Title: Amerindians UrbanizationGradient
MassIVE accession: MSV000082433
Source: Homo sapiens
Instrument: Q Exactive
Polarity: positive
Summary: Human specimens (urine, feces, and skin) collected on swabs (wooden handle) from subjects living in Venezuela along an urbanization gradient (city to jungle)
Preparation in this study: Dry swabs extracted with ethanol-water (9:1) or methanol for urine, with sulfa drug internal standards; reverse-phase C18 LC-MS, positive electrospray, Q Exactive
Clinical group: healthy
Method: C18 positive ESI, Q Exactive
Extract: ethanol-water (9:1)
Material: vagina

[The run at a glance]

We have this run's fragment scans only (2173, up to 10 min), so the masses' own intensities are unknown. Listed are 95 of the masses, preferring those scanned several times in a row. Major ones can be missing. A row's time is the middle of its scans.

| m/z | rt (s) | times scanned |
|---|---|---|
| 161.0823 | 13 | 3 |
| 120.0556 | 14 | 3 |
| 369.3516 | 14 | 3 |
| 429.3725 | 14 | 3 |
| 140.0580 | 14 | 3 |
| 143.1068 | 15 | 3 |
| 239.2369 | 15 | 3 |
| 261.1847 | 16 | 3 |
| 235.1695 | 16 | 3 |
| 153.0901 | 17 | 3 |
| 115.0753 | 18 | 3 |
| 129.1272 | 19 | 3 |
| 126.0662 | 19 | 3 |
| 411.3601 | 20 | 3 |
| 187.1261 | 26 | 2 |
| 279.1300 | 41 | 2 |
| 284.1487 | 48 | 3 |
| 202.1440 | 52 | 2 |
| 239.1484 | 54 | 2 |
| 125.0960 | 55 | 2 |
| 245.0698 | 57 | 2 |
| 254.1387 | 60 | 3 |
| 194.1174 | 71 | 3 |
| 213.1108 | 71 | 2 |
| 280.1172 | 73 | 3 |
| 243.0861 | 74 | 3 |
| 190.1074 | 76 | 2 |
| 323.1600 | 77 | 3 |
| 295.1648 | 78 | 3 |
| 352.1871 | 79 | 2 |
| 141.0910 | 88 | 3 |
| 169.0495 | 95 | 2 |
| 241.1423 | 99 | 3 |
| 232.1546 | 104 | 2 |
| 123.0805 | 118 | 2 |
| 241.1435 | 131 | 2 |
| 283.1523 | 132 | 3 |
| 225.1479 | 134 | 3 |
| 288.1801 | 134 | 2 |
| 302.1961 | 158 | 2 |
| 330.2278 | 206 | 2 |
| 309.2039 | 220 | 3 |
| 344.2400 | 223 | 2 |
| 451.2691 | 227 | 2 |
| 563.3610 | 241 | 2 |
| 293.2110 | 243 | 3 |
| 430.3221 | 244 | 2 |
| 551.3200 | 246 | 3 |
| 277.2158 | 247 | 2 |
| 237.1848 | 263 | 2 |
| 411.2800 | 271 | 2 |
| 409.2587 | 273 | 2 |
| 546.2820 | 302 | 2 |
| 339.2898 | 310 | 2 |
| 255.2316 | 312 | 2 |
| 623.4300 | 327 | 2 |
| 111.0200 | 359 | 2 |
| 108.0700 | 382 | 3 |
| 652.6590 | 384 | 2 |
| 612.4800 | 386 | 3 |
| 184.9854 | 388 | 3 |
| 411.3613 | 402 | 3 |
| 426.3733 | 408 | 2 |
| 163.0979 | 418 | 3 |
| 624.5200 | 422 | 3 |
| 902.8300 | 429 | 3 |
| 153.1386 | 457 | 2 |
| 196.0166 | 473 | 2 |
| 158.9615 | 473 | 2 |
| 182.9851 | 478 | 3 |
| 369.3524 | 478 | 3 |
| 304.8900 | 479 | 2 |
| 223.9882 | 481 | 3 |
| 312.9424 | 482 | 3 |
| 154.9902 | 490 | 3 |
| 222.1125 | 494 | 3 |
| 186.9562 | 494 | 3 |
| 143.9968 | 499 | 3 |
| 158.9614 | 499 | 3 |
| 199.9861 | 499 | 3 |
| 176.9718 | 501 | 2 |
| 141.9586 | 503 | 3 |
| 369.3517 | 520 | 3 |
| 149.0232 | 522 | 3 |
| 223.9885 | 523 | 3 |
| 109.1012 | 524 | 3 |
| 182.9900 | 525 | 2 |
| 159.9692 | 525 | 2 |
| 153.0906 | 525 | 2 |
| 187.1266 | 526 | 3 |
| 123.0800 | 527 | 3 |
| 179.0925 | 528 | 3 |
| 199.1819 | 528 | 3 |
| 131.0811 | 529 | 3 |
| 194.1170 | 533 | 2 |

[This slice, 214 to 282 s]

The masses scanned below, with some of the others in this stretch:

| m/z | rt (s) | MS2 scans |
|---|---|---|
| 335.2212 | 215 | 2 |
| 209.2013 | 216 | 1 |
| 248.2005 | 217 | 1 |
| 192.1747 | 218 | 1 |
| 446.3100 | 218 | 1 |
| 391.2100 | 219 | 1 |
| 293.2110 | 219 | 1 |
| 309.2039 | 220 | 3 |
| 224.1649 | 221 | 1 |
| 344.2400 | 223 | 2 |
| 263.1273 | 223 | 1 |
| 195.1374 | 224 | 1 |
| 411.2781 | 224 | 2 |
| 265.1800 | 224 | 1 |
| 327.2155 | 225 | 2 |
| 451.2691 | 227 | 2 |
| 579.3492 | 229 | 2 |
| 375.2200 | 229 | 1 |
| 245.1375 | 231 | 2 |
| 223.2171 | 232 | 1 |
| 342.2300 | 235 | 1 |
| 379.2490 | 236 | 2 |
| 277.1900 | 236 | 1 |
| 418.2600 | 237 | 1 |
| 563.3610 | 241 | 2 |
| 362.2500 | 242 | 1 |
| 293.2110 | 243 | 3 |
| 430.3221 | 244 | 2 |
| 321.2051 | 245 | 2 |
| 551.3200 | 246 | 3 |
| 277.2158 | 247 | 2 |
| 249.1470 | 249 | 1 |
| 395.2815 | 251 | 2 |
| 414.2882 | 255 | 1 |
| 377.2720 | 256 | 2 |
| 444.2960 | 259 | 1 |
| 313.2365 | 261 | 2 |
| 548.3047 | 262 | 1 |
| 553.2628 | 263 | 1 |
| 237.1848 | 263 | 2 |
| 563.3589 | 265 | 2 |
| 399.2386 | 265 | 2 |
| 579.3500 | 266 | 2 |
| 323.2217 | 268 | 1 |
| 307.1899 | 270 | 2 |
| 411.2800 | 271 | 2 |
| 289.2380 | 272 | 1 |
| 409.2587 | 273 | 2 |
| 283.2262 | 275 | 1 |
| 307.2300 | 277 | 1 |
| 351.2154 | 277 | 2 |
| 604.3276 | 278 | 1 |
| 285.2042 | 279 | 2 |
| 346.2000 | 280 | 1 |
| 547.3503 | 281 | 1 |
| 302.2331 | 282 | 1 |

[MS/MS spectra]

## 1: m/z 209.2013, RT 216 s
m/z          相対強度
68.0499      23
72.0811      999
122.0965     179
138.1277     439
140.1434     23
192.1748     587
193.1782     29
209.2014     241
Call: Composition C13H25N2+; not identified further.
Assigned peaks: m/z 209.2014 C13H25N2+ precursor; m/z 192.1748 C13H22N+ (loss of NH3); m/z 138.1277 C9H16N+ (loss of C4H9N); m/z 122.0965 C8H12N+ (loss of C5H13N); m/z 72.0811 C4H10N+ (loss of C9H15N)

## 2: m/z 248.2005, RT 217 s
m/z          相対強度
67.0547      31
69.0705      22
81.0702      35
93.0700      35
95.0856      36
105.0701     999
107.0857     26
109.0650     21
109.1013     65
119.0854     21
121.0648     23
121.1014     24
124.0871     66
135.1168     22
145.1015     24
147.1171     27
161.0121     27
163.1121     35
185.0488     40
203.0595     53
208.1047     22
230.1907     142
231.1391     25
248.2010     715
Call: Ion C16H26NO+, likely [M+H]+ of C16H25NO; structure open.
Assigned peaks: m/z 248.2010 C16H26NO+ precursor; m/z 230.1907 C16H24N+ (loss of H2O); m/z 109.1013 C8H13+ (loss of C8H13NO); m/z 105.0701 C8H9+ (loss of C8H17NO)

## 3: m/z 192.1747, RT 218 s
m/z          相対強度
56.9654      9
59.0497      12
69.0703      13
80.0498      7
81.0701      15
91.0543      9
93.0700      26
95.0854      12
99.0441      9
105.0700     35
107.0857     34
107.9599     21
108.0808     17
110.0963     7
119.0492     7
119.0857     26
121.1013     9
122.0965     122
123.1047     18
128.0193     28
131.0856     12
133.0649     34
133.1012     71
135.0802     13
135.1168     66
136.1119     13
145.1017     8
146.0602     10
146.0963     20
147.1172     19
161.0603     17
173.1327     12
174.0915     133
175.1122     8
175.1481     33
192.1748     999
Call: Composition C13H22N+; not identified further.
Assigned peaks: m/z 192.1748 C13H22N+ precursor; m/z 175.1481 C13H19+ (loss of NH3); m/z 147.1172 C11H15+ (loss of C2H7N); m/z 136.1119 C9H14N+ (loss of C4H8); m/z 135.1168 C10H15+ (loss of C3H7N); m/z 122.0965 C8H12N+ (loss of C5H10); m/z 119.0857 C9H11+ (loss of C4H11N); m/z 110.0963 C7H12N+ (loss of C6H10); m/z 108.0808 C7H10N+ (loss of C6H12); m/z 107.0857 C8H11+ (loss of C5H11N); m/z 105.0700 C8H9+ (loss of C5H13N); m/z 95.0854 C7H11+ (loss of C6H11N); m/z 93.0700 C7H9+ (loss of C6H13N); m/z 91.0543 C7H7+ (loss of C6H15N); m/z 81.0701 C6H9+ (loss of C7H13N); m/z 80.0498 C5H6N+ (loss of C8H16); m/z 69.0703 C5H9+ (loss of C8H13N)

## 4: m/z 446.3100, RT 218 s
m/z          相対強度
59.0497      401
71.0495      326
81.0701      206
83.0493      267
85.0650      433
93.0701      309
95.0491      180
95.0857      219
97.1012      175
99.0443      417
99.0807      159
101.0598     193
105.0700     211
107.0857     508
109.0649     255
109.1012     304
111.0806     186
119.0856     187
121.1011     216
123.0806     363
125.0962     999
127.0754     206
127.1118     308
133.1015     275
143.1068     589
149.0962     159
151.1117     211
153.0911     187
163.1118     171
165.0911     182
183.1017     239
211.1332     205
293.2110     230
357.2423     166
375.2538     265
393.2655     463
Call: Ion C23H44NO7+, likely [M+NH4]+ of C23H40O7; structure open.
Assigned peaks: m/z 393.2655 C23H37O5+ (loss of 2 H2O + NH3); m/z 375.2538 C23H35O4+; m/z 357.2423 C23H33O3+; m/z 211.1332 C12H19O3+; m/z 183.1017 C10H15O3+; m/z 165.0911 C10H13O2+; m/z 163.1118 C11H15O+; m/z 153.0911 C9H13O2+; m/z 151.1117 C10H15O+; m/z 149.0962 C10H13O+; m/z 143.1068 C8H15O2+; m/z 127.1118 C8H15O+; m/z 127.0754 C7H11O2+; m/z 123.0806 C8H11O+; m/z 119.0856 C9H11+; m/z 111.0806 C7H11O+; m/z 109.1012 C8H13+; m/z 109.0649 C7H9O+; m/z 107.0857 C8H11+; m/z 105.0700 C8H9+; m/z 101.0598 C5H9O2+; m/z 99.0807 C6H11O+; m/z 99.0443 C5H7O2+; m/z 97.1012 C7H13+; m/z 95.0857 C7H11+; m/z 95.0491 C6H7O+; m/z 93.0701 C7H9+; m/z 85.0650 C5H9O+; m/z 83.0493 C5H7O+; m/z 81.0701 C6H9+; m/z 71.0495 C4H7O+; m/z 59.0497 C3H7O+

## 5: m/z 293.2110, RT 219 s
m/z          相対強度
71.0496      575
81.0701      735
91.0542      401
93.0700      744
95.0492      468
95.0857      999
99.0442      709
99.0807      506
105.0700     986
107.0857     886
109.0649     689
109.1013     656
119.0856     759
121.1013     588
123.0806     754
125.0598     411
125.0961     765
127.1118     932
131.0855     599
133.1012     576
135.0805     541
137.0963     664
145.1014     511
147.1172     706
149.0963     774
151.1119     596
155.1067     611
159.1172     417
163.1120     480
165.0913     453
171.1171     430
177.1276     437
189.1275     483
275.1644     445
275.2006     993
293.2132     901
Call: Composition C18H29O3+; not identified further.
Assigned peaks: m/z 293.2132 C18H29O3+ precursor; m/z 275.2006 C18H27O2+ (loss of H2O); m/z 189.1275 C13H17O+ (loss of C5H12O2); m/z 177.1276 C12H17O+ (loss of C6H12O2); m/z 165.0913 C10H13O2+ (loss of C8H16O); m/z 163.1120 C11H15O+ (loss of C7H14O2); m/z 159.1172 C12H15+ (loss of C6H14O3); m/z 155.1067 C9H15O2+ (loss of C9H14O); m/z 151.1119 C10H15O+ (loss of C8H14O2); m/z 149.0963 C10H13O+ (loss of C8H16O2); m/z 147.1172 C11H15+ (loss of C7H14O3); m/z 145.1014 C11H13+ (loss of C7H16O3); m/z 137.0963 C9H13O+ (loss of C9H16O2); m/z 135.0805 C9H11O+ (loss of C9H18O2); m/z 131.0855 C10H11+ (loss of C8H18O3); m/z 127.1118 C8H15O+ (loss of C10H14O2); m/z 125.0598 C7H9O2+ (loss of C11H20O); m/z 123.0806 C8H11O+ (loss of C10H18O2); m/z 119.0856 C9H11+ (loss of C9H18O3); m/z 109.1013 C8H13+ (loss of C10H16O3); m/z 109.0649 C7H9O+ (loss of C11H20O2); m/z 107.0857 C8H11+ (loss of C10H18O3); m/z 105.0700 C8H9+ (loss of C10H20O3); m/z 99.0807 C6H11O+ (loss of C12H18O2); m/z 99.0442 C5H7O2+ (loss of C13H22O); m/z 95.0857 C7H11+ (loss of C11H18O3); m/z 95.0492 C6H7O+ (loss of C12H22O2); m/z 93.0700 C7H9+; m/z 91.0542 C7H7+; m/z 81.0701 C6H9+; m/z 71.0496 C4H7O+

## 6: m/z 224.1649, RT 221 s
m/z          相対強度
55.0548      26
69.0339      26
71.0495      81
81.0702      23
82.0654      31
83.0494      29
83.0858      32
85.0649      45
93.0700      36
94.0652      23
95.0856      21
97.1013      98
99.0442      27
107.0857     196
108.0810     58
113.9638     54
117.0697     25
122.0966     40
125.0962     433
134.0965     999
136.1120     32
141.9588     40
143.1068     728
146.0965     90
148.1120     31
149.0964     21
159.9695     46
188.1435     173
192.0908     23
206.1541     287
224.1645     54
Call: Composition C13H22NO2+; not identified further.
Assigned peaks: m/z 224.1645 C13H22NO2+ precursor; m/z 206.1541 C13H20NO+ (loss of H2O); m/z 188.1435 C13H18N+ (loss of 2 H2O); m/z 146.0965 C10H12N+; m/z 143.1068 C8H15O2+ (loss of C5H7N); m/z 134.0965 C9H12N+ (loss of C4H10O2); m/z 108.0810 C7H10N+ (loss of C6H12O2); m/z 107.0857 C8H11+ (loss of C5H11NO2); m/z 97.1013 C7H13+ (loss of C6H9NO2); m/z 85.0649 C5H9O+ (loss of C8H13NO); m/z 71.0495 C4H7O+ (loss of C9H15NO)

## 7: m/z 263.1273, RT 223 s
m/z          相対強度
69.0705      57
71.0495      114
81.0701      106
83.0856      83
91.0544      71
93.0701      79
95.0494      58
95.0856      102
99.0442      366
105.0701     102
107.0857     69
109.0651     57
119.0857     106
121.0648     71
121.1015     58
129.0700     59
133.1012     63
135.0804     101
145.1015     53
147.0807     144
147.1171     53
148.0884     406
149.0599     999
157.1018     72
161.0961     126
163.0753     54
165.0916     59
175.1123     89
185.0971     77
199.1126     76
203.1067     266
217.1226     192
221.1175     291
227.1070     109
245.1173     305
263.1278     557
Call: Composition C15H19O4+; not identified further.
Assigned peaks: m/z 263.1278 C15H19O4+ precursor; m/z 245.1173 C15H17O3+ (loss of H2O); m/z 227.1070 C15H15O2+ (loss of 2 H2O); m/z 221.1175 C13H17O3+ (loss of C2H2O); m/z 217.1226 C14H17O2+ (loss of CH2O2); m/z 203.1067 C13H15O2+ (loss of C2H4O2); m/z 199.1126 C14H15O+ (loss of CH2O2 + H2O); m/z 185.0971 C13H13O+ (loss of C2H6O3); m/z 175.1123 C12H15O+ (loss of C3H4O3); m/z 165.0916 C10H13O2+ (loss of C5H6O2); m/z 163.0753 C10H11O2+ (loss of C5H8O2); m/z 161.0961 C11H13O+ (loss of C4H6O3); m/z 157.1018 C12H13+ (loss of C3H6O4); m/z 149.0599 C9H9O2+ (loss of C6H10O2); m/z 148.0884 C10H12O+•; m/z 147.1171 C11H15+ (loss of C4H4O4); m/z 147.0807 C10H11O+ (loss of C5H8O3); m/z 145.1015 C11H13+ (loss of C4H6O4); m/z 135.0804 C9H11O+ (loss of C6H8O3); m/z 129.0700 C10H9+ (loss of C5H10O4); m/z 121.0648 C8H9O+ (loss of C7H10O3); m/z 119.0857 C9H11+ (loss of C6H8O4); m/z 109.0651 C7H9O+ (loss of C8H10O3); m/z 107.0857 C8H11+ (loss of C7H8O4); m/z 105.0701 C8H9+ (loss of C7H10O4); m/z 99.0442 C5H7O2+ (loss of C10H12O2); m/z 95.0856 C7H11+ (loss of C8H8O4); m/z 95.0494 C6H7O+ (loss of C9H12O3); m/z 93.0701 C7H9+ (loss of C8H10O4); m/z 91.0544 C7H7+ (loss of C8H12O4); m/z 83.0856 C6H11+ (loss of C9H8O4); m/z 81.0701 C6H9+ (loss of C9H10O4); m/z 71.0495 C4H7O+ (loss of C11H12O3); m/z 69.0705 C5H9+ (loss of C10H10O4)

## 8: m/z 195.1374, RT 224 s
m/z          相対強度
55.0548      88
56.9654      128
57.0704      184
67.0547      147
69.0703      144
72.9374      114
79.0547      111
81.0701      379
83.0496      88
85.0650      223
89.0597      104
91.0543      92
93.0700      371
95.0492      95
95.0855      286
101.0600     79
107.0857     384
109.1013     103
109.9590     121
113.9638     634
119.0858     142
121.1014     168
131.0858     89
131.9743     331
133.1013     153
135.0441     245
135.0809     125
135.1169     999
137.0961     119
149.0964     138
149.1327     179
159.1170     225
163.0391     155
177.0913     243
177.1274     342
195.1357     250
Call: Ion C12H19O2+, likely [M+H]+ of C12H18O2; structure open.
Assigned peaks: m/z 177.1274 C12H17O+ (loss of H2O); m/z 159.1170 C12H15+ (loss of 2 H2O); m/z 149.1327 C11H17+ (loss of CH2O2); m/z 149.0964 C10H13O+ (loss of C2H6O); m/z 137.0961 C9H13O+ (loss of C3H6O); m/z 135.1169 C10H15+ (loss of C2H4O2); m/z 135.0809 C9H11O+ (loss of C3H8O); m/z 131.0858 C10H11+; m/z 119.0858 C9H11+ (loss of C3H8O2); m/z 109.1013 C8H13+ (loss of C4H6O2); m/z 107.0857 C8H11+ (loss of C4H8O2); m/z 101.0600 C5H9O2+ (loss of C7H10); m/z 95.0855 C7H11+ (loss of C5H8O2); m/z 95.0492 C6H7O+ (loss of C6H12O); m/z 93.0700 C7H9+ (loss of C5H10O2); m/z 91.0543 C7H7+ (loss of C5H12O2); m/z 85.0650 C5H9O+ (loss of C7H10O); m/z 83.0496 C5H7O+ (loss of C7H12O); m/z 81.0701 C6H9+ (loss of C6H10O2); m/z 79.0547 C6H7+ (loss of C6H12O2); m/z 69.0703 C5H9+ (loss of C7H10O2); m/z 67.0547 C5H7+ (loss of C7H12O2); m/z 57.0704 C4H9+ (loss of C8H10O2); m/z 55.0548 C4H7+ (loss of C8H12O2)

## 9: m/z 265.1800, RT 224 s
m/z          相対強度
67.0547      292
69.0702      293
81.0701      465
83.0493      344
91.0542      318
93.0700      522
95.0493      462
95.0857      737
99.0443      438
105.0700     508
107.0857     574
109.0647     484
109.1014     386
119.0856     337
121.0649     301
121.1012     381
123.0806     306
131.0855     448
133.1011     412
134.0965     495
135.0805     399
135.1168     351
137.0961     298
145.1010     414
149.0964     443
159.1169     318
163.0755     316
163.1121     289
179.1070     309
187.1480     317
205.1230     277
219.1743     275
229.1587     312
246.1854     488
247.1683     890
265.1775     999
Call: Composition C16H25O3+; not identified further.
Assigned peaks: m/z 265.1775 C16H25O3+ precursor; m/z 247.1683 C16H23O2+ (loss of H2O); m/z 229.1587 C16H21O+ (loss of 2 H2O); m/z 219.1743 C15H23O+ (loss of CH2O2); m/z 205.1230 C13H17O2+ (loss of C3H8O); m/z 187.1480 C14H19+ (loss of C2H6O3); m/z 179.1070 C11H15O2+ (loss of C5H10O); m/z 163.1121 C11H15O+ (loss of C5H10O2); m/z 163.0755 C10H11O2+ (loss of C6H14O); m/z 159.1169 C12H15+ (loss of C4H10O3); m/z 149.0964 C10H13O+ (loss of C6H12O2); m/z 145.1010 C11H13+ (loss of C5H12O3); m/z 137.0961 C9H13O+ (loss of C7H12O2); m/z 135.1168 C10H15+ (loss of C6H10O3); m/z 135.0805 C9H11O+ (loss of C7H14O2); m/z 131.0855 C10H11+ (loss of C6H14O3); m/z 123.0806 C8H11O+ (loss of C8H14O2); m/z 121.0649 C8H9O+ (loss of C8H16O2); m/z 119.0856 C9H11+ (loss of C7H14O3); m/z 109.1014 C8H13+ (loss of C8H12O3); m/z 109.0647 C7H9O+ (loss of C9H16O2); m/z 107.0857 C8H11+ (loss of C8H14O3); m/z 105.0700 C8H9+ (loss of C8H16O3); m/z 99.0443 C5H7O2+ (loss of C11H18O); m/z 95.0857 C7H11+ (loss of C9H14O3); m/z 95.0493 C6H7O+ (loss of C10H18O2); m/z 93.0700 C7H9+ (loss of C9H16O3); m/z 91.0542 C7H7+ (loss of C9H18O3); m/z 83.0493 C5H7O+ (loss of C11H18O2); m/z 81.0701 C6H9+ (loss of C10H16O3); m/z 69.0702 C5H9+ (loss of C11H16O3); m/z 67.0547 C5H7+ (loss of C11H18O3)

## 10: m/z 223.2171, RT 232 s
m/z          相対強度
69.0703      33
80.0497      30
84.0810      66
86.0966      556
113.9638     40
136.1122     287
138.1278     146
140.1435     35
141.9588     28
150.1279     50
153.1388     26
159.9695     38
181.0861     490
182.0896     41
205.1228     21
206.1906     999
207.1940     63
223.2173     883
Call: Ion C14H27N2+, likely [M+H]+ of C14H26N2; structure open.
Assigned peaks: m/z 223.2173 C14H27N2+ precursor; m/z 206.1906 C14H24N+ (loss of NH3); m/z 150.1279 C10H16N+ (loss of C4H11N); m/z 138.1278 C9H16N+ (loss of C5H11N); m/z 136.1122 C9H14N+ (loss of C5H13N); m/z 86.0966 C5H12N+ (loss of C9H15N); m/z 84.0810 C5H10N+ (loss of C9H17N)

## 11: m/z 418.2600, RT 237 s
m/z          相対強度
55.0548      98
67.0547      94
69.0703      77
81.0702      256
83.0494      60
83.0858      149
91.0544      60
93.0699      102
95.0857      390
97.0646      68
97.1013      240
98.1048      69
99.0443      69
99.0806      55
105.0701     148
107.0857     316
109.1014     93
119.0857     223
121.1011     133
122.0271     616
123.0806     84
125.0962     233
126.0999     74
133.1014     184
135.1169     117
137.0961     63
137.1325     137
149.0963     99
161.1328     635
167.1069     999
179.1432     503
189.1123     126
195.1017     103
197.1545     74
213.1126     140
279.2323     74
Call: Ion C21H40NO5S+, likely [M+H]+ of C21H39NO5S; structure open.
Assigned peaks: m/z 279.2323 C18H31O2+ (loss of C3H9NO3S); m/z 213.1126 C11H17O4+; m/z 197.1545 C12H21O2+; m/z 195.1017 C11H15O3+; m/z 189.1123 C9H17O4+; m/z 179.1432 C12H19O+; m/z 167.1069 C10H15O2+; m/z 161.1328 C12H17+; m/z 149.0963 C10H13O+; m/z 137.1325 C10H17+; m/z 137.0961 C9H13O+; m/z 135.1169 C10H15+; m/z 123.0806 C8H11O+; m/z 122.0271 C3H8NO2S+; m/z 119.0857 C9H11+; m/z 109.1014 C8H13+; m/z 107.0857 C8H11+; m/z 105.0701 C8H9+; m/z 99.0806 C6H11O+; m/z 99.0443 C5H7O2+; m/z 97.1013 C7H13+; m/z 97.0646 C6H9O+; m/z 95.0857 C7H11+; m/z 93.0699 C7H9+; m/z 91.0544 C7H7+; m/z 83.0858 C6H11+; m/z 83.0494 C5H7O+; m/z 81.0702 C6H9+; m/z 69.0703 C5H9+; m/z 67.0547 C5H7+; m/z 55.0548 C4H7+

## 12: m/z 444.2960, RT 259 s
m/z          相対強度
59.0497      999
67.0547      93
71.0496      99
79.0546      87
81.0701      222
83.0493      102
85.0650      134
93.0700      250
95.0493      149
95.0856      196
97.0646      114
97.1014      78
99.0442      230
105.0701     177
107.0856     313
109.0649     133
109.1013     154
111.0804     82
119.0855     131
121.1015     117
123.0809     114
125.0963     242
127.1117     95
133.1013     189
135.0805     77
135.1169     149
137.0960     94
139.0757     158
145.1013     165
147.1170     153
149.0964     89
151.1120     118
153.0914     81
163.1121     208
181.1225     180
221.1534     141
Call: Ion C23H42NO7+, likely [M+NH4]+ of C23H38O7; structure open.
Assigned peaks: m/z 221.1534 C14H21O2+; m/z 181.1225 C11H17O2+; m/z 163.1121 C11H15O+; m/z 153.0914 C9H13O2+; m/z 151.1120 C10H15O+; m/z 149.0964 C10H13O+; m/z 147.1170 C11H15+; m/z 145.1013 C11H13+; m/z 139.0757 C8H11O2+; m/z 137.0960 C9H13O+; m/z 135.1169 C10H15+; m/z 135.0805 C9H11O+; m/z 127.1117 C8H15O+; m/z 123.0809 C8H11O+; m/z 119.0855 C9H11+; m/z 111.0804 C7H11O+; m/z 109.1013 C8H13+; m/z 109.0649 C7H9O+; m/z 107.0856 C8H11+; m/z 105.0701 C8H9+; m/z 99.0442 C5H7O2+; m/z 97.1014 C7H13+; m/z 97.0646 C6H9O+; m/z 95.0856 C7H11+; m/z 95.0493 C6H7O+; m/z 93.0700 C7H9+; m/z 85.0650 C5H9O+; m/z 83.0493 C5H7O+; m/z 81.0701 C6H9+; m/z 79.0546 C6H7+; m/z 71.0496 C4H7O+; m/z 67.0547 C5H7+; m/z 59.0497 C3H7O+

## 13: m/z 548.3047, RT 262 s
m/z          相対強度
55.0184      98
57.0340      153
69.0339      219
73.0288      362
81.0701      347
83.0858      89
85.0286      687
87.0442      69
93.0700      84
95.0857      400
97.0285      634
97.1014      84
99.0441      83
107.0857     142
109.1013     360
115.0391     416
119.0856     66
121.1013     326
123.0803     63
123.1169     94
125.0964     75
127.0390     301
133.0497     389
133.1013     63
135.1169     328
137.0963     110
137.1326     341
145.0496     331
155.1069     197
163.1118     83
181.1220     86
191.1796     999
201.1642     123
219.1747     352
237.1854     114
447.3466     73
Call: Ion C26H46NO11+, likely [M+NH4]+ of C26H42O11; structure open.
Assigned peaks: m/z 237.1854 C15H25O2+; m/z 219.1747 C15H23O+; m/z 201.1642 C15H21+; m/z 191.1796 C14H23+; m/z 181.1220 C11H17O2+; m/z 163.1118 C11H15O+; m/z 155.1069 C9H15O2+; m/z 145.0496 C6H9O4+; m/z 137.1326 C10H17+; m/z 137.0963 C9H13O+; m/z 135.1169 C10H15+; m/z 133.0497 C5H9O4+; m/z 127.0390 C6H7O3+; m/z 123.1169 C9H15+; m/z 123.0803 C8H11O+; m/z 119.0856 C9H11+; m/z 115.0391 C5H7O3+; m/z 109.1013 C8H13+; m/z 107.0857 C8H11+; m/z 99.0441 C5H7O2+; m/z 97.1014 C7H13+; m/z 97.0285 C5H5O2+; m/z 95.0857 C7H11+; m/z 93.0700 C7H9+; m/z 87.0442 C4H7O2+; m/z 85.0286 C4H5O2+; m/z 83.0858 C6H11+; m/z 81.0701 C6H9+; m/z 73.0288 C3H5O2+; m/z 69.0339 C4H5O+; m/z 57.0340 C3H5O+; m/z 55.0184 C3H3O+

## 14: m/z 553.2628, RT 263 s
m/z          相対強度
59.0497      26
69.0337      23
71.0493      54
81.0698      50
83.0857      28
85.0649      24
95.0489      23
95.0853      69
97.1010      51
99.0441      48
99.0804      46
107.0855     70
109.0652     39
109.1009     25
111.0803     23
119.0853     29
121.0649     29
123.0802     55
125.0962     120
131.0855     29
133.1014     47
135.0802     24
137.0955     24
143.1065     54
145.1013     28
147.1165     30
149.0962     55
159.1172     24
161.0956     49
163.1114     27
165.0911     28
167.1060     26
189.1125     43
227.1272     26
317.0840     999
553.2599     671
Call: Elutes with scan 13, and the two masses fit one molecule, C26H42O11, as [M+NH4]+ there and [M+Na]+ here. That would make the ion C26H42NaO11+.
Assigned peaks: m/z 553.2599 C26H42NaO11+ precursor; m/z 317.0840 C11H18NaO9+; m/z 189.1125 C9H17O4+; m/z 161.0956 C11H13O+; m/z 149.0962 C10H13O+; m/z 143.1065 C8H15O2+; m/z 123.0802 C8H11O+; m/z 107.0855 C8H11+; m/z 99.0804 C6H11O+; m/z 99.0441 C5H7O2+; m/z 97.1010 C7H13+; m/z 95.0853 C7H11+; m/z 81.0698 C6H9+; m/z 71.0493 C4H7O+

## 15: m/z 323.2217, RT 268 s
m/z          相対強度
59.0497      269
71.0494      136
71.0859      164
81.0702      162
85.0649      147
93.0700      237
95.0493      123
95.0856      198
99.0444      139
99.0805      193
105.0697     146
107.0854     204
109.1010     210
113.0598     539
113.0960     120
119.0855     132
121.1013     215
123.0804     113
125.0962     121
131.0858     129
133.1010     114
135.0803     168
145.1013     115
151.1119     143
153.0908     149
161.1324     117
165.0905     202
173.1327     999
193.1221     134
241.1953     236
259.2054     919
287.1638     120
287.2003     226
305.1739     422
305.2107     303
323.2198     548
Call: Composition C19H31O4+; not identified further.
Assigned peaks: m/z 323.2198 C19H31O4+ precursor; m/z 305.2107 C19H29O3+ (loss of H2O); m/z 287.2003 C19H27O2+ (loss of 2 H2O); m/z 259.2054 C18H27O+ (loss of CH2O2 + H2O); m/z 241.1953 C18H25+; m/z 193.1221 C12H17O2+ (loss of C7H14O2); m/z 173.1327 C13H17+ (loss of C6H14O4); m/z 165.0905 C10H13O2+ (loss of C9H18O2); m/z 161.1324 C12H17+ (loss of C7H14O4); m/z 153.0908 C9H13O2+ (loss of C10H18O2); m/z 151.1119 C10H15O+ (loss of C9H16O3); m/z 145.1013 C11H13+ (loss of C8H18O4); m/z 135.0803 C9H11O+ (loss of C10H20O3); m/z 131.0858 C10H11+ (loss of C9H20O4); m/z 123.0804 C8H11O+; m/z 119.0855 C9H11+; m/z 113.0960 C7H13O+; m/z 113.0598 C6H9O2+; m/z 109.1010 C8H13+; m/z 107.0854 C8H11+; m/z 105.0697 C8H9+; m/z 99.0805 C6H11O+; m/z 99.0444 C5H7O2+; m/z 95.0856 C7H11+; m/z 95.0493 C6H7O+; m/z 93.0700 C7H9+; m/z 85.0649 C5H9O+; m/z 81.0702 C6H9+; m/z 71.0859 C5H11+; m/z 71.0494 C4H7O+; m/z 59.0497 C3H7O+

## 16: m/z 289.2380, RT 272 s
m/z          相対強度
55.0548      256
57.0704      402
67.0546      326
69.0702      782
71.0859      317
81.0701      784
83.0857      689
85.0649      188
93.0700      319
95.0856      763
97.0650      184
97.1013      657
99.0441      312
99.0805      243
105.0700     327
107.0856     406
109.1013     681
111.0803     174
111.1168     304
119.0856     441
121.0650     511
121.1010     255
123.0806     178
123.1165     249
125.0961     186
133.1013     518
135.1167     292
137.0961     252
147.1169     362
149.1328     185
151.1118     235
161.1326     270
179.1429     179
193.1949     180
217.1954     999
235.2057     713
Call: Ion C16H33O4+, likely [M+H]+ of C16H32O4; structure open.
Assigned peaks: m/z 235.2057 C16H27O+ (loss of 3 H2O); m/z 217.1954 C16H25+; m/z 193.1949 C14H25+; m/z 151.1118 C10H15O+; m/z 149.1328 C11H17+; m/z 147.1169 C11H15+; m/z 137.0961 C9H13O+; m/z 135.1167 C10H15+; m/z 123.1165 C9H15+; m/z 123.0806 C8H11O+; m/z 121.0650 C8H9O+; m/z 119.0856 C9H11+; m/z 111.1168 C8H15+ (loss of C8H18O4); m/z 111.0803 C7H11O+; m/z 109.1013 C8H13+; m/z 107.0856 C8H11+; m/z 105.0700 C8H9+; m/z 99.0805 C6H11O+ (loss of C10H22O3); m/z 99.0441 C5H7O2+; m/z 97.1013 C7H13+ (loss of C9H20O4); m/z 97.0650 C6H9O+; m/z 95.0856 C7H11+; m/z 93.0700 C7H9+; m/z 85.0649 C5H9O+; m/z 83.0857 C6H11+; m/z 81.0701 C6H9+; m/z 71.0859 C5H11+; m/z 69.0702 C5H9+; m/z 67.0546 C5H7+; m/z 57.0704 C4H9+; m/z 55.0548 C4H7+

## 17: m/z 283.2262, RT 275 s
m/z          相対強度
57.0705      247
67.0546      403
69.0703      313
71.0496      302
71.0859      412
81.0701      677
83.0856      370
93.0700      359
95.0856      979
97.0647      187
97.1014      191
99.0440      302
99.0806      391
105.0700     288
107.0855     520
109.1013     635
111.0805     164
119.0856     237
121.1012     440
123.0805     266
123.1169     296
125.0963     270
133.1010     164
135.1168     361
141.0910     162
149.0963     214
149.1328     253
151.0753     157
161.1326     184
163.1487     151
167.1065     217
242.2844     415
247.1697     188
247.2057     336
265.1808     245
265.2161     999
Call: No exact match. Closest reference: FA 16:1 ([M+H-H2O]+ 237.2213), shifted by +46.0055 (+CH2O2). 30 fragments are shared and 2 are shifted. Ion formula C17H31O3+. The formula is firmer than the structure.
Assigned peaks: m/z 265.2161 C17H29O2+ (loss of H2O); m/z 167.1065 C10H15O2+ (loss of C7H16O); m/z 163.1487 C12H19+ (loss of C5H12O3); m/z 151.0753 C9H11O2+; m/z 149.1328 C11H17+ (loss of C6H14O3); m/z 141.0910 C8H13O2+ (loss of C9H18O); m/z 135.1168 C10H15+ (loss of C7H16O3); m/z 123.1169 C9H15+ (loss of C8H16O3); m/z 123.0805 C8H11O+ (loss of C9H20O2); m/z 119.0856 C9H11+; m/z 111.0805 C7H11O+ (loss of C10H20O2); m/z 109.1013 C8H13+ (loss of C9H18O3); m/z 107.0855 C8H11+ (loss of C9H20O3); m/z 105.0700 C8H9+; m/z 99.0806 C6H11O+ (loss of C11H20O2); m/z 97.1014 C7H13+ (loss of C10H18O3); m/z 97.0647 C6H9O+ (loss of C11H22O2); m/z 95.0856 C7H11+ (loss of C10H20O3); m/z 93.0700 C7H9+ (loss of C10H22O3); m/z 83.0856 C6H11+; m/z 81.0701 C6H9+; m/z 71.0859 C5H11+; m/z 71.0496 C4H7O+; m/z 69.0703 C5H9+; m/z 67.0546 C5H7+; m/z 57.0705 C4H9+

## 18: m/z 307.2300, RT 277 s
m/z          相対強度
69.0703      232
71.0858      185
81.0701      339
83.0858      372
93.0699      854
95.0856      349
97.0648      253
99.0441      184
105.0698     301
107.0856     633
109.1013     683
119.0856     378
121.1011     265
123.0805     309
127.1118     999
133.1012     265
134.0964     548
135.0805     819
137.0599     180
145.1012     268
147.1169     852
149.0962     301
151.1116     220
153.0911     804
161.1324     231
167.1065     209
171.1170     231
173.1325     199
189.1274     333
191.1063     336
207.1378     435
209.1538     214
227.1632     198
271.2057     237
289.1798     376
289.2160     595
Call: Formula candidates: C16H35O3S+ 0.70. The first would be C16H34O3S as [M+H]+. Assuming C16H35O3S+: assigned ions: 161.1324 C12H17+, 151.1116 C10H15O+, 147.1169 C11H15+, 127.1118 C8H15O+, 123.0805 C8H11O+, 119.0856 C9H11+, 109.1013 C8H13+, 107.0856 C8H11+, 105.0698 C8H9+, 99.0441 C5H7O2+, 97.0648 C6H9O+, 95.0856 C7H11+, 93.0699 C7H9+, 83.0858 C6H11+, 81.0701 C6H9+, 71.0858 C5H11+, 69.0703 C5H9+.

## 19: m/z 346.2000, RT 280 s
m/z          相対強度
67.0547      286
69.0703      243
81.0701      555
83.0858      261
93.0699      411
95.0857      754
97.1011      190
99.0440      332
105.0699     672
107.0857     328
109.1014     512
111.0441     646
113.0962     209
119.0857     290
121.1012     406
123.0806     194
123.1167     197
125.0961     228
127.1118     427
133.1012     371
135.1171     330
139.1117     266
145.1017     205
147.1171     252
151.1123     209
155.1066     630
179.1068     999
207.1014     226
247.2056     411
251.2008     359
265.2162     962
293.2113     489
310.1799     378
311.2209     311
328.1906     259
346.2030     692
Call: Mass differences fit H2O to 328.1906, 2 H2O to 310.1799. Fragments with one fitting formula: 151.1123 C10H15O+, 147.1171 C11H15+, 145.1017 C11H13+, 135.1171 C10H15+, 123.1167 C9H15+, 119.0857 C9H11+, 109.1014 C8H13+, 107.0857 C8H11+, 105.0699 C8H9+, 97.1011 C7H13+, 95.0857 C7H11+, 93.0699 C7H9+, 83.0858 C6H11+, 81.0701 C6H9+, 69.0703 C5H9+, 67.0547 C5H7+.

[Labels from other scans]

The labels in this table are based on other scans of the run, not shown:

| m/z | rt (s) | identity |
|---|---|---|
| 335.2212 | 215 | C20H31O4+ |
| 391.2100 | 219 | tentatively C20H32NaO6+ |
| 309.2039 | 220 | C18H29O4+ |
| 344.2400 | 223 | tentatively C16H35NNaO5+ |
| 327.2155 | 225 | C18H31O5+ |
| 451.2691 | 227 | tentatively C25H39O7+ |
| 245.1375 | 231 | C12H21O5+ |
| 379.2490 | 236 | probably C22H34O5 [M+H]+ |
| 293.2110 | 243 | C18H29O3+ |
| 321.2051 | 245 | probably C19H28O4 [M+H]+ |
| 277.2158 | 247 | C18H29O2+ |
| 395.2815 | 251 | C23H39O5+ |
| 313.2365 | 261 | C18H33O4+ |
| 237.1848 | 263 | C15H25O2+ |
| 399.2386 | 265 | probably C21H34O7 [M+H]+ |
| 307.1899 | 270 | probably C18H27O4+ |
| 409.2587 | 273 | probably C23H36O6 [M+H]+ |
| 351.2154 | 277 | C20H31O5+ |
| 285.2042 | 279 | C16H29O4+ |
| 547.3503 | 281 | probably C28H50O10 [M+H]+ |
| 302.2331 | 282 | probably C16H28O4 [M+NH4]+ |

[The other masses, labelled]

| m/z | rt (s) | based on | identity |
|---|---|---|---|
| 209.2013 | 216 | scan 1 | C13H25N2+ |
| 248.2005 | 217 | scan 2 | probably C16H25NO [M+H]+ |
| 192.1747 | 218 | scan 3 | C13H22N+ |
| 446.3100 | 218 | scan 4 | probably C23H40O7 [M+NH4]+ |
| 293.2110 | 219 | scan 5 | C18H29O3+ |
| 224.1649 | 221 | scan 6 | C13H22NO2+ |
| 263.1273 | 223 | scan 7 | C15H19O4+ |
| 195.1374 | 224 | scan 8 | probably C12H18O2 [M+H]+ |
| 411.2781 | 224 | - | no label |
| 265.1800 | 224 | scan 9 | C16H25O3+ |
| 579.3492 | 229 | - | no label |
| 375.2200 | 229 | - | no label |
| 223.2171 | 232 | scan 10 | probably C14H26N2 [M+H]+ |
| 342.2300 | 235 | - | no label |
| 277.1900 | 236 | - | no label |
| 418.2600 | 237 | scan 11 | probably C21H39NO5S [M+H]+ |
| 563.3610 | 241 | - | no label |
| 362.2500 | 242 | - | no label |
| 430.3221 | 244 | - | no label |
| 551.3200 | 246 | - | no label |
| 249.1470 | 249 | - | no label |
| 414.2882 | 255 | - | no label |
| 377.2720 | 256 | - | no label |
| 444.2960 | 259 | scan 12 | probably C23H38O7 [M+NH4]+ |
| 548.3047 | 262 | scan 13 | probably C26H42O11 [M+NH4]+ |
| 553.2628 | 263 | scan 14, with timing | probably [M+Na]+ of the molecule that gives 548.3047 (C26H42O11) |
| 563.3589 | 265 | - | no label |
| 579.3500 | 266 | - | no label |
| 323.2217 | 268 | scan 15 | C19H31O4+ |
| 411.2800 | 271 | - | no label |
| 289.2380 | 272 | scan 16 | probably C16H32O4 [M+H]+ |
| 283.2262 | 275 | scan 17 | C17H31O3+ |
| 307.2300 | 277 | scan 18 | no label |
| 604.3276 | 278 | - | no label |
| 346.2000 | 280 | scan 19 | no label |

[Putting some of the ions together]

- At 262 s, 2 masses probably come from one molecule, C26H42O11: 548.3047 [M+NH4]+ and 553.2628 [M+Na]+.